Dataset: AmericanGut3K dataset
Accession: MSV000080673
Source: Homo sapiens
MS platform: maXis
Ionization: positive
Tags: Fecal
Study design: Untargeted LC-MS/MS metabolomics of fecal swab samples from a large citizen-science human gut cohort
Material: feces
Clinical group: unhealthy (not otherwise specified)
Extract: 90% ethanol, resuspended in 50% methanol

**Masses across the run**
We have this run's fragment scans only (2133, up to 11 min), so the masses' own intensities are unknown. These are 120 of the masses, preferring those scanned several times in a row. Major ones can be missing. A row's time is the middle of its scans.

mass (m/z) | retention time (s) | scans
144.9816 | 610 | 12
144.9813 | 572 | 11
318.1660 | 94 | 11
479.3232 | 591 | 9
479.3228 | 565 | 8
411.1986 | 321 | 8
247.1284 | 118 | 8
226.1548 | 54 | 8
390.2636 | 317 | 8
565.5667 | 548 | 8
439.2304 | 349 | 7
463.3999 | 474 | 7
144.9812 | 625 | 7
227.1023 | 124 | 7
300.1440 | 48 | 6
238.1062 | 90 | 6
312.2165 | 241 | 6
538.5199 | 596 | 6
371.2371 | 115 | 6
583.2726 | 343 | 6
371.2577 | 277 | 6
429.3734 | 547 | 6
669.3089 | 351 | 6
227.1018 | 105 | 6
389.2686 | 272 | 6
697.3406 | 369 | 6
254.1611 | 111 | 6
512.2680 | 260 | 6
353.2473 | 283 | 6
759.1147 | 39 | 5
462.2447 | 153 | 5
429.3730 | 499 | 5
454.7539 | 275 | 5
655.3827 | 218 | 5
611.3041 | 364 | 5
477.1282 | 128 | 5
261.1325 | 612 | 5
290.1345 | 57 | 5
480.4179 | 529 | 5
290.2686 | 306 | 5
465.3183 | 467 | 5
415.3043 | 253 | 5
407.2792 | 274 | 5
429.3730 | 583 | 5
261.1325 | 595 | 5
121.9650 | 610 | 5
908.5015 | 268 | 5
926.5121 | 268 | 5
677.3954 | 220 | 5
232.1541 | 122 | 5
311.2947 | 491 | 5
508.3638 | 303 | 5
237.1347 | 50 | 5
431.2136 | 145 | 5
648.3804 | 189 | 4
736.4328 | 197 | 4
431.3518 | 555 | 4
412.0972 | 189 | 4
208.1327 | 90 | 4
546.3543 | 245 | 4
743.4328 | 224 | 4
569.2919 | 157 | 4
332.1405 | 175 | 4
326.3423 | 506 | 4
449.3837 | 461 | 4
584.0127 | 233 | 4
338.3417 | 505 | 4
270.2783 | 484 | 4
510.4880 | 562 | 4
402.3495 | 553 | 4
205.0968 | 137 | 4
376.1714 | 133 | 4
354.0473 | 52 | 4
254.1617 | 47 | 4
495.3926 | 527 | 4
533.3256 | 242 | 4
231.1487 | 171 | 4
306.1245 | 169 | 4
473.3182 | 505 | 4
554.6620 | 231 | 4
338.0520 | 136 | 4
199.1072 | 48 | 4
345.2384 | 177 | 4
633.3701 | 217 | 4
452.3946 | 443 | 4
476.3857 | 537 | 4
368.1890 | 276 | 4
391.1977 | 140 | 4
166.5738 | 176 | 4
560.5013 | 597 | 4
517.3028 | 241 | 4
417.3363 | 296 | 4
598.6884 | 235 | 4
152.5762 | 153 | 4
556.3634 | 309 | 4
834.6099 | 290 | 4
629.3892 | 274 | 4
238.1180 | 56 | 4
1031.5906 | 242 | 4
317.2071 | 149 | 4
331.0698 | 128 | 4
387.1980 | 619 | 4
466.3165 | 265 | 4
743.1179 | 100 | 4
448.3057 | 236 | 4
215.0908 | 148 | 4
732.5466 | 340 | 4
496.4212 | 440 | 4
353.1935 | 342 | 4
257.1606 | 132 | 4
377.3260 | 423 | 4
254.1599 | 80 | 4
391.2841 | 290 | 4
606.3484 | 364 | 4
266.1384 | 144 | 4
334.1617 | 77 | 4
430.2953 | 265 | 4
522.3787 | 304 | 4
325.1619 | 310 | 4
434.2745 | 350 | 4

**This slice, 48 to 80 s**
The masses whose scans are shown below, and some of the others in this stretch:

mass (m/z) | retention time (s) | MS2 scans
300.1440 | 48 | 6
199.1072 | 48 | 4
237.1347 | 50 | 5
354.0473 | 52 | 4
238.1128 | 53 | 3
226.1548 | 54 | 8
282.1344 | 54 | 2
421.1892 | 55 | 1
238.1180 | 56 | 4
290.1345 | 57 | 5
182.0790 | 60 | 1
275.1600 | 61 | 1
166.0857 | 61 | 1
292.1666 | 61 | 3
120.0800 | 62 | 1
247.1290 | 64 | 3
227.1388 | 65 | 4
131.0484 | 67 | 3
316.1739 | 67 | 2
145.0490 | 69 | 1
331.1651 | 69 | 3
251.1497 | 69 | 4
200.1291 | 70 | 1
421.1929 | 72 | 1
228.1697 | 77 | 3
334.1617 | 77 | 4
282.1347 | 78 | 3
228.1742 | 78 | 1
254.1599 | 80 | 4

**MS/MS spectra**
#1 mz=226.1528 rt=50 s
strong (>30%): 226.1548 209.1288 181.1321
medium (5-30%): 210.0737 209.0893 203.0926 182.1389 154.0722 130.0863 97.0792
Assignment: Mass differences fit CH3NO to 181.1321. By mass alone: 130.0863 C6H12NO2+.

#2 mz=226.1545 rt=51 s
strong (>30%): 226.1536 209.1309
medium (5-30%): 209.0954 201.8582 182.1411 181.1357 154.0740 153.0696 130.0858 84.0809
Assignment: Tentative composition C11H20N3O2+.

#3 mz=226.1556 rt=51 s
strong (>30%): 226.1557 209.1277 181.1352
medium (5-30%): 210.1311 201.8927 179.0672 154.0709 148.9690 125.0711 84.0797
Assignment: Tentative composition C11H20N3O2+. (p = 0.61).
Peak formulas, by exact mass: m/z 84.0797 C5H10N+ (loss of C6H10N2O2); m/z 125.0711 C6H9N2O+ (loss of C5H11NO); m/z 209.1277 C11H17N2O2+ (loss of NH3); m/z 226.1557 C11H20N3O2+ (precursor)

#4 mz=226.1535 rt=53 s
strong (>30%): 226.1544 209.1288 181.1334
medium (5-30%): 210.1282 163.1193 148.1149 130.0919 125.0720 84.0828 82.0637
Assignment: Composition C11H20N3O2+; not identified further. This scan alone may not settle the call.

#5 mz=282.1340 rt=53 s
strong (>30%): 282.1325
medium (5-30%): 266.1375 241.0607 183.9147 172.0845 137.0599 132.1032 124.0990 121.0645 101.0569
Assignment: Tentative composition C14H20NO5+.

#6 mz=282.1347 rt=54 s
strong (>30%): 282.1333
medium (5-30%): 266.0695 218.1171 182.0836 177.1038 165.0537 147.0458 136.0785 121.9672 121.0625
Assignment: Tentative composition C14H20NO5+. Another ion of the same compound would help confirm this.

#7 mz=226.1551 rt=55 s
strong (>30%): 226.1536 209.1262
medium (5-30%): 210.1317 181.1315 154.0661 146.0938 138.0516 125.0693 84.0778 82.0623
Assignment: Tentative composition C11H20N3O2+.

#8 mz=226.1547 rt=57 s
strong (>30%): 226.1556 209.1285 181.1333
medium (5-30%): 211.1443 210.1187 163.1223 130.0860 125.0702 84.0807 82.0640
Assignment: Tentative composition C11H20N3O2+. (p = 0.88). Likely class: Carboxylic acids and derivatives.
Peak formulas, by exact mass: m/z 82.0640 C5H8N+ (loss of C6H12N2O2); m/z 84.0807 C5H10N+ (loss of C6H10N2O2); m/z 125.0702 C6H9N2O+ (loss of C5H11NO); m/z 130.0860 C6H12NO2+ (loss of C5H8N2); m/z 163.1223 C10H15N2+ (loss of CH5NO2); m/z 181.1333 C10H17N2O+ (loss of CH3NO); m/z 209.1285 C11H17N2O2+ (loss of NH3); m/z 226.1556 C11H20N3O2+ (precursor)

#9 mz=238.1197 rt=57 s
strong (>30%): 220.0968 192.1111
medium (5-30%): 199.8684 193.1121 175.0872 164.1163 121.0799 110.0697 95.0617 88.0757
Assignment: By mass alone: 88.0757 C4H10NO+.

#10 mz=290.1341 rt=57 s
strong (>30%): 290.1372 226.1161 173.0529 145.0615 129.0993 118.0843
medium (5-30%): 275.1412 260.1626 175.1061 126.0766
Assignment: Unknown.

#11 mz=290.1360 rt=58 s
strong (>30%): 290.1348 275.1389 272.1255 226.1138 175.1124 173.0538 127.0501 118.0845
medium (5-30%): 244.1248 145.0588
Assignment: Mass differences fit H2O to 272.1255. By mass alone: 127.0501 C5H7N2O2+.

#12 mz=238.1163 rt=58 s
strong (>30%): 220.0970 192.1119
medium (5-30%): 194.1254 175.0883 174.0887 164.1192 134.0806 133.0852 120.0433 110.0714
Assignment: Mass differences fit CO2 to 194.1254. By mass alone: 134.0806 C5H12NO3+.

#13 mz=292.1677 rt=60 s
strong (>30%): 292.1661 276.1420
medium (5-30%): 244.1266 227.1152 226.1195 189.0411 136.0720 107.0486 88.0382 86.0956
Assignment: By mass alone: 88.0382 C3H6NO2+, 86.0956 C5H12N+. Possible markers: 86.0956 (leucine or isoleucine immonium).

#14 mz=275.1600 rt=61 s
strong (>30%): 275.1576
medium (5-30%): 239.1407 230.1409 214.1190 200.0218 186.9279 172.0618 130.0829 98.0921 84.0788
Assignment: Tentative composition C12H23N2O5+.

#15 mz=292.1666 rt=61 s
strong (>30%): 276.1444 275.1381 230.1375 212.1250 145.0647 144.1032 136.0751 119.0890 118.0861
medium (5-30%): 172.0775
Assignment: By mass alone: 118.0861 C5H12NO2+.

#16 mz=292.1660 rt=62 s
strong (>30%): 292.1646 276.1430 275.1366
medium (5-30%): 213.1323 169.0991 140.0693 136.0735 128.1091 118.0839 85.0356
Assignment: No confident match or formula.

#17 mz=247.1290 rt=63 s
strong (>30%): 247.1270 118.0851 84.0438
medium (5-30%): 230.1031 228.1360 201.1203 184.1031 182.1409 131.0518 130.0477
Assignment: Ion C10H19N2O5+, likely [M+H]+ of C10H18N2O5; structure open.

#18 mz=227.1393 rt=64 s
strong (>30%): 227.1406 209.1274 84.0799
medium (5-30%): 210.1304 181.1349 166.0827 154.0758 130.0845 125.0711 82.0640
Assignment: Composition C11H19N2O3+; not identified further. (p = 0.93).
Peak formulas, by exact mass: m/z 82.0640 C5H8N+ (loss of C6H11NO3); m/z 84.0799 C5H10N+ (loss of C6H9NO3); m/z 125.0711 C6H9N2O+ (loss of C5H10O2); m/z 209.1274 C11H17N2O2+ (loss of H2O); m/z 227.1406 C11H19N2O3+ (precursor)
Possible structures for C11H18N2O3 [M+H]+ (probability): N6-(1-Methylcycloprop-2-enecarboxamido)lysine (CpK), CC1(C(=O)NCCCCC(N)C(=O)O)C=C1: 0.14; Cyclo-(L-Pro-4-OH-Leu), CC(C)(O)CC1NC(=O)C2CCCN2C1=O: 0.08; other: 0.78

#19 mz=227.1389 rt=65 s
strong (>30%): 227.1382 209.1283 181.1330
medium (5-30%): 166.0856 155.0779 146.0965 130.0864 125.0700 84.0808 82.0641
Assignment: Ion C11H19N2O3+, likely [M+H]+ of C11H18N2O3; structure open. (p = 0.78).
Peak formulas, by exact mass: m/z 82.0641 C5H8N+ (loss of C6H11NO3); m/z 84.0808 C5H10N+ (loss of C6H9NO3); m/z 125.0700 C6H9N2O+ (loss of C5H10O2); m/z 130.0864 C6H12NO2+ (loss of C5H7NO); m/z 146.0965 C10H12N+; m/z 166.0856 C9H12NO2+ (loss of C2H7NO); m/z 181.1330 C10H17N2O+ (loss of CH2O2); m/z 209.1283 C11H17N2O2+ (loss of H2O); m/z 227.1382 C11H19N2O3+ (precursor)

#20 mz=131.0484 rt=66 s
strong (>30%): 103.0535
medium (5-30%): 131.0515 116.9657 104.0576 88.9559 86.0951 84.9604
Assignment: Mass differences fit CO to 103.0535. By mass alone: 103.0535 C8H7+.

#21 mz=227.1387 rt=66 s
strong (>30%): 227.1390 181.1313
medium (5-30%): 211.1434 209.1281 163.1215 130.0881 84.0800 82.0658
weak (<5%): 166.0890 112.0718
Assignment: Composition C11H19N2O3+; not identified further. This scan alone may not settle the call.

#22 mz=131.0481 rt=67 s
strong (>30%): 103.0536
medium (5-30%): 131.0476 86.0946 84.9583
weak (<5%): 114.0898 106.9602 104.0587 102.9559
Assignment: Mass differences fit CO to 103.0536. By mass alone: 103.0536 C8H7+.

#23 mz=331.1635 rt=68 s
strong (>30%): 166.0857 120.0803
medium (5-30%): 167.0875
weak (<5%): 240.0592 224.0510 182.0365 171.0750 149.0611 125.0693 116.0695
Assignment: Composition C18H23N2O4+; not identified further. (p = 1.00). Likely class: Carboxylic acids and derivatives.
Peak formulas, by exact mass: m/z 120.0803 C8H10N+; m/z 166.0857 C9H12NO2+ (loss of C9H11NO2)

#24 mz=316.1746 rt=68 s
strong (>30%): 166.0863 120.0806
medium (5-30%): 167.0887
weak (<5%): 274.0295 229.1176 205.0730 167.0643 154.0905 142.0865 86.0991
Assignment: Formula candidates: C15H26NO6+ 0.59. Under C15H26NO6+: assigned ions: 166.0863 C9H12NO2+, 120.0806 C8H10N+.

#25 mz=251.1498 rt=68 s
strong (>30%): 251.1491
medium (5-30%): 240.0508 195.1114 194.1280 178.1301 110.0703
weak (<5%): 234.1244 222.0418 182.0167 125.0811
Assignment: Tentative composition C12H19N4O2+. Another ion of the same compound would help confirm this. (p = 0.53).
Peak formulas, by exact mass: m/z 110.0703 C5H8N3+ (loss of C7H11NO2); m/z 125.0811 C5H9N4+ (loss of C7H10O2); m/z 194.1280 C10H16N3O+ (loss of C2H3NO); m/z 195.1114 C10H15N2O2+ (loss of C2H4N2); m/z 234.1244 C12H16N3O2+ (loss of NH3); m/z 251.1491 C12H19N4O2+ (precursor)

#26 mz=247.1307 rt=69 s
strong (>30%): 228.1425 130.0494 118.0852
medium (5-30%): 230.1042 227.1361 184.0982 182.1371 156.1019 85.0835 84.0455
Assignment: Mass differences fit NH3 to 230.1042. By mass alone: 156.1019 C8H14NO2+.

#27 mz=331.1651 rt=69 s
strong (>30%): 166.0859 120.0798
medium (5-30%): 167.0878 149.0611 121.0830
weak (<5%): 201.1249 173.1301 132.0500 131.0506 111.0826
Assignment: Level 2: Phenylalanine | C9H11NO2 | [2M+H]+ | NC(Cc1ccccc1)C(=O)O. Compound class: Organic acids and derivatives / Carboxylic acids and derivatives.
Peak formulas, by exact mass: m/z 120.0798 C8H10N+ phenylalanine immonium; m/z 166.0859 C9H12NO2+ (loss of C9H11NO2)

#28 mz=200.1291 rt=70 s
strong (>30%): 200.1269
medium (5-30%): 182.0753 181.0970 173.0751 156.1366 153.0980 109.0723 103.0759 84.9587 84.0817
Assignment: Composition C10H18NO3+; not identified further. This scan alone may not settle the call.

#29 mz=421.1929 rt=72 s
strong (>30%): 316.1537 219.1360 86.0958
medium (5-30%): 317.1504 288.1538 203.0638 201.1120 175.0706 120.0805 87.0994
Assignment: By mass alone: 120.0805 C8H10N+, 86.0958 C5H12N+. Possible markers: 86.0958 (leucine or isoleucine immonium).

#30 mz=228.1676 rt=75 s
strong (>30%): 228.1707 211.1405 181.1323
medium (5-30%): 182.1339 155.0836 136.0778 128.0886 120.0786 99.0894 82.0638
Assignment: Mass differences fit NH3 to 211.1405.

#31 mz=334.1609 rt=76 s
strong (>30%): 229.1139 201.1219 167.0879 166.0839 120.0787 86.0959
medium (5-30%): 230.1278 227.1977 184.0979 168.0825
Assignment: By mass alone: 86.0959 C5H12N+. Possible markers: 86.0959 (leucine or isoleucine immonium).

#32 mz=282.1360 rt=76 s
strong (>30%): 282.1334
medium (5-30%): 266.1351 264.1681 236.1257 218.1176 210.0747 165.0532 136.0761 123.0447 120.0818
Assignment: By mass alone: 136.0761 C8H10NO+. Possible markers: 136.0761 (tyrosine immonium).

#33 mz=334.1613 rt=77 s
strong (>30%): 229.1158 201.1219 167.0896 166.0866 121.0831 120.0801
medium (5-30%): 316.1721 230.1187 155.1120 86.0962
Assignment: By mass alone: 166.0866 C9H12NO2+, 120.0801 C8H10N+, 86.0962 C5H12N+. Possible markers: 120.0801 (phenylalanine immonium), 86.0962 (leucine or isoleucine immonium).

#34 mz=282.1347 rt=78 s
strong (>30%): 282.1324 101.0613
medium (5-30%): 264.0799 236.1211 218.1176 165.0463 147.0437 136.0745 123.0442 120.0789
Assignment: Composition C14H20NO5+; not identified further. This scan alone may not settle the call.

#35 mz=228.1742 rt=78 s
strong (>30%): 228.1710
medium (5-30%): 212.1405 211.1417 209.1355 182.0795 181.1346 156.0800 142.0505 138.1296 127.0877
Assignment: By mass alone: 156.0800 C11H10N+.

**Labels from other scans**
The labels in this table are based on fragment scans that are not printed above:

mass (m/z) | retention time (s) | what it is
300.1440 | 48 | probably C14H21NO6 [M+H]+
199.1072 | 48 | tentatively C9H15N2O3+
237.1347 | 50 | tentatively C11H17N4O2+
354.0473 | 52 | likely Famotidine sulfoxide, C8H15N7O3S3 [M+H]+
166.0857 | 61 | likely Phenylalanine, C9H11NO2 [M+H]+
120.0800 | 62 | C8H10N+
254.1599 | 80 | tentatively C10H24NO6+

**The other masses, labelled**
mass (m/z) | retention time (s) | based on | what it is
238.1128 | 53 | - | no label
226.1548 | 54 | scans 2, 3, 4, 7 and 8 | tentatively C11H20N3O2+
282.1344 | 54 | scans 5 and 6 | tentatively C14H20NO5+
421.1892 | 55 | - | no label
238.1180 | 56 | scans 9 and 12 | no label
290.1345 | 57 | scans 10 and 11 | no label
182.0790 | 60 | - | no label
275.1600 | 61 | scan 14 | tentatively C12H23N2O5+
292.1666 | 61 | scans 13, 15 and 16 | no label
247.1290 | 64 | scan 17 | probably C10H18N2O5 [M+H]+
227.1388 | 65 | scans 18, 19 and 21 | probably C11H18N2O3 [M+H]+
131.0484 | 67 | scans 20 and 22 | no label
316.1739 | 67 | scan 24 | no label
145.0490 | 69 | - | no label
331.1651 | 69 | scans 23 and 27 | putatively Phenylalanine, C9H11NO2 [2M+H]+
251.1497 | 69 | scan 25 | tentatively C12H19N4O2+
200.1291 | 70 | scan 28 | probably C10H18NO3+
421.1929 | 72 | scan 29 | no label
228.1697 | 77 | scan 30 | no label
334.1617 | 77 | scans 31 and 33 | no label
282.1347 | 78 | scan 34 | probably C14H20NO5+
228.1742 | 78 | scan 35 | no label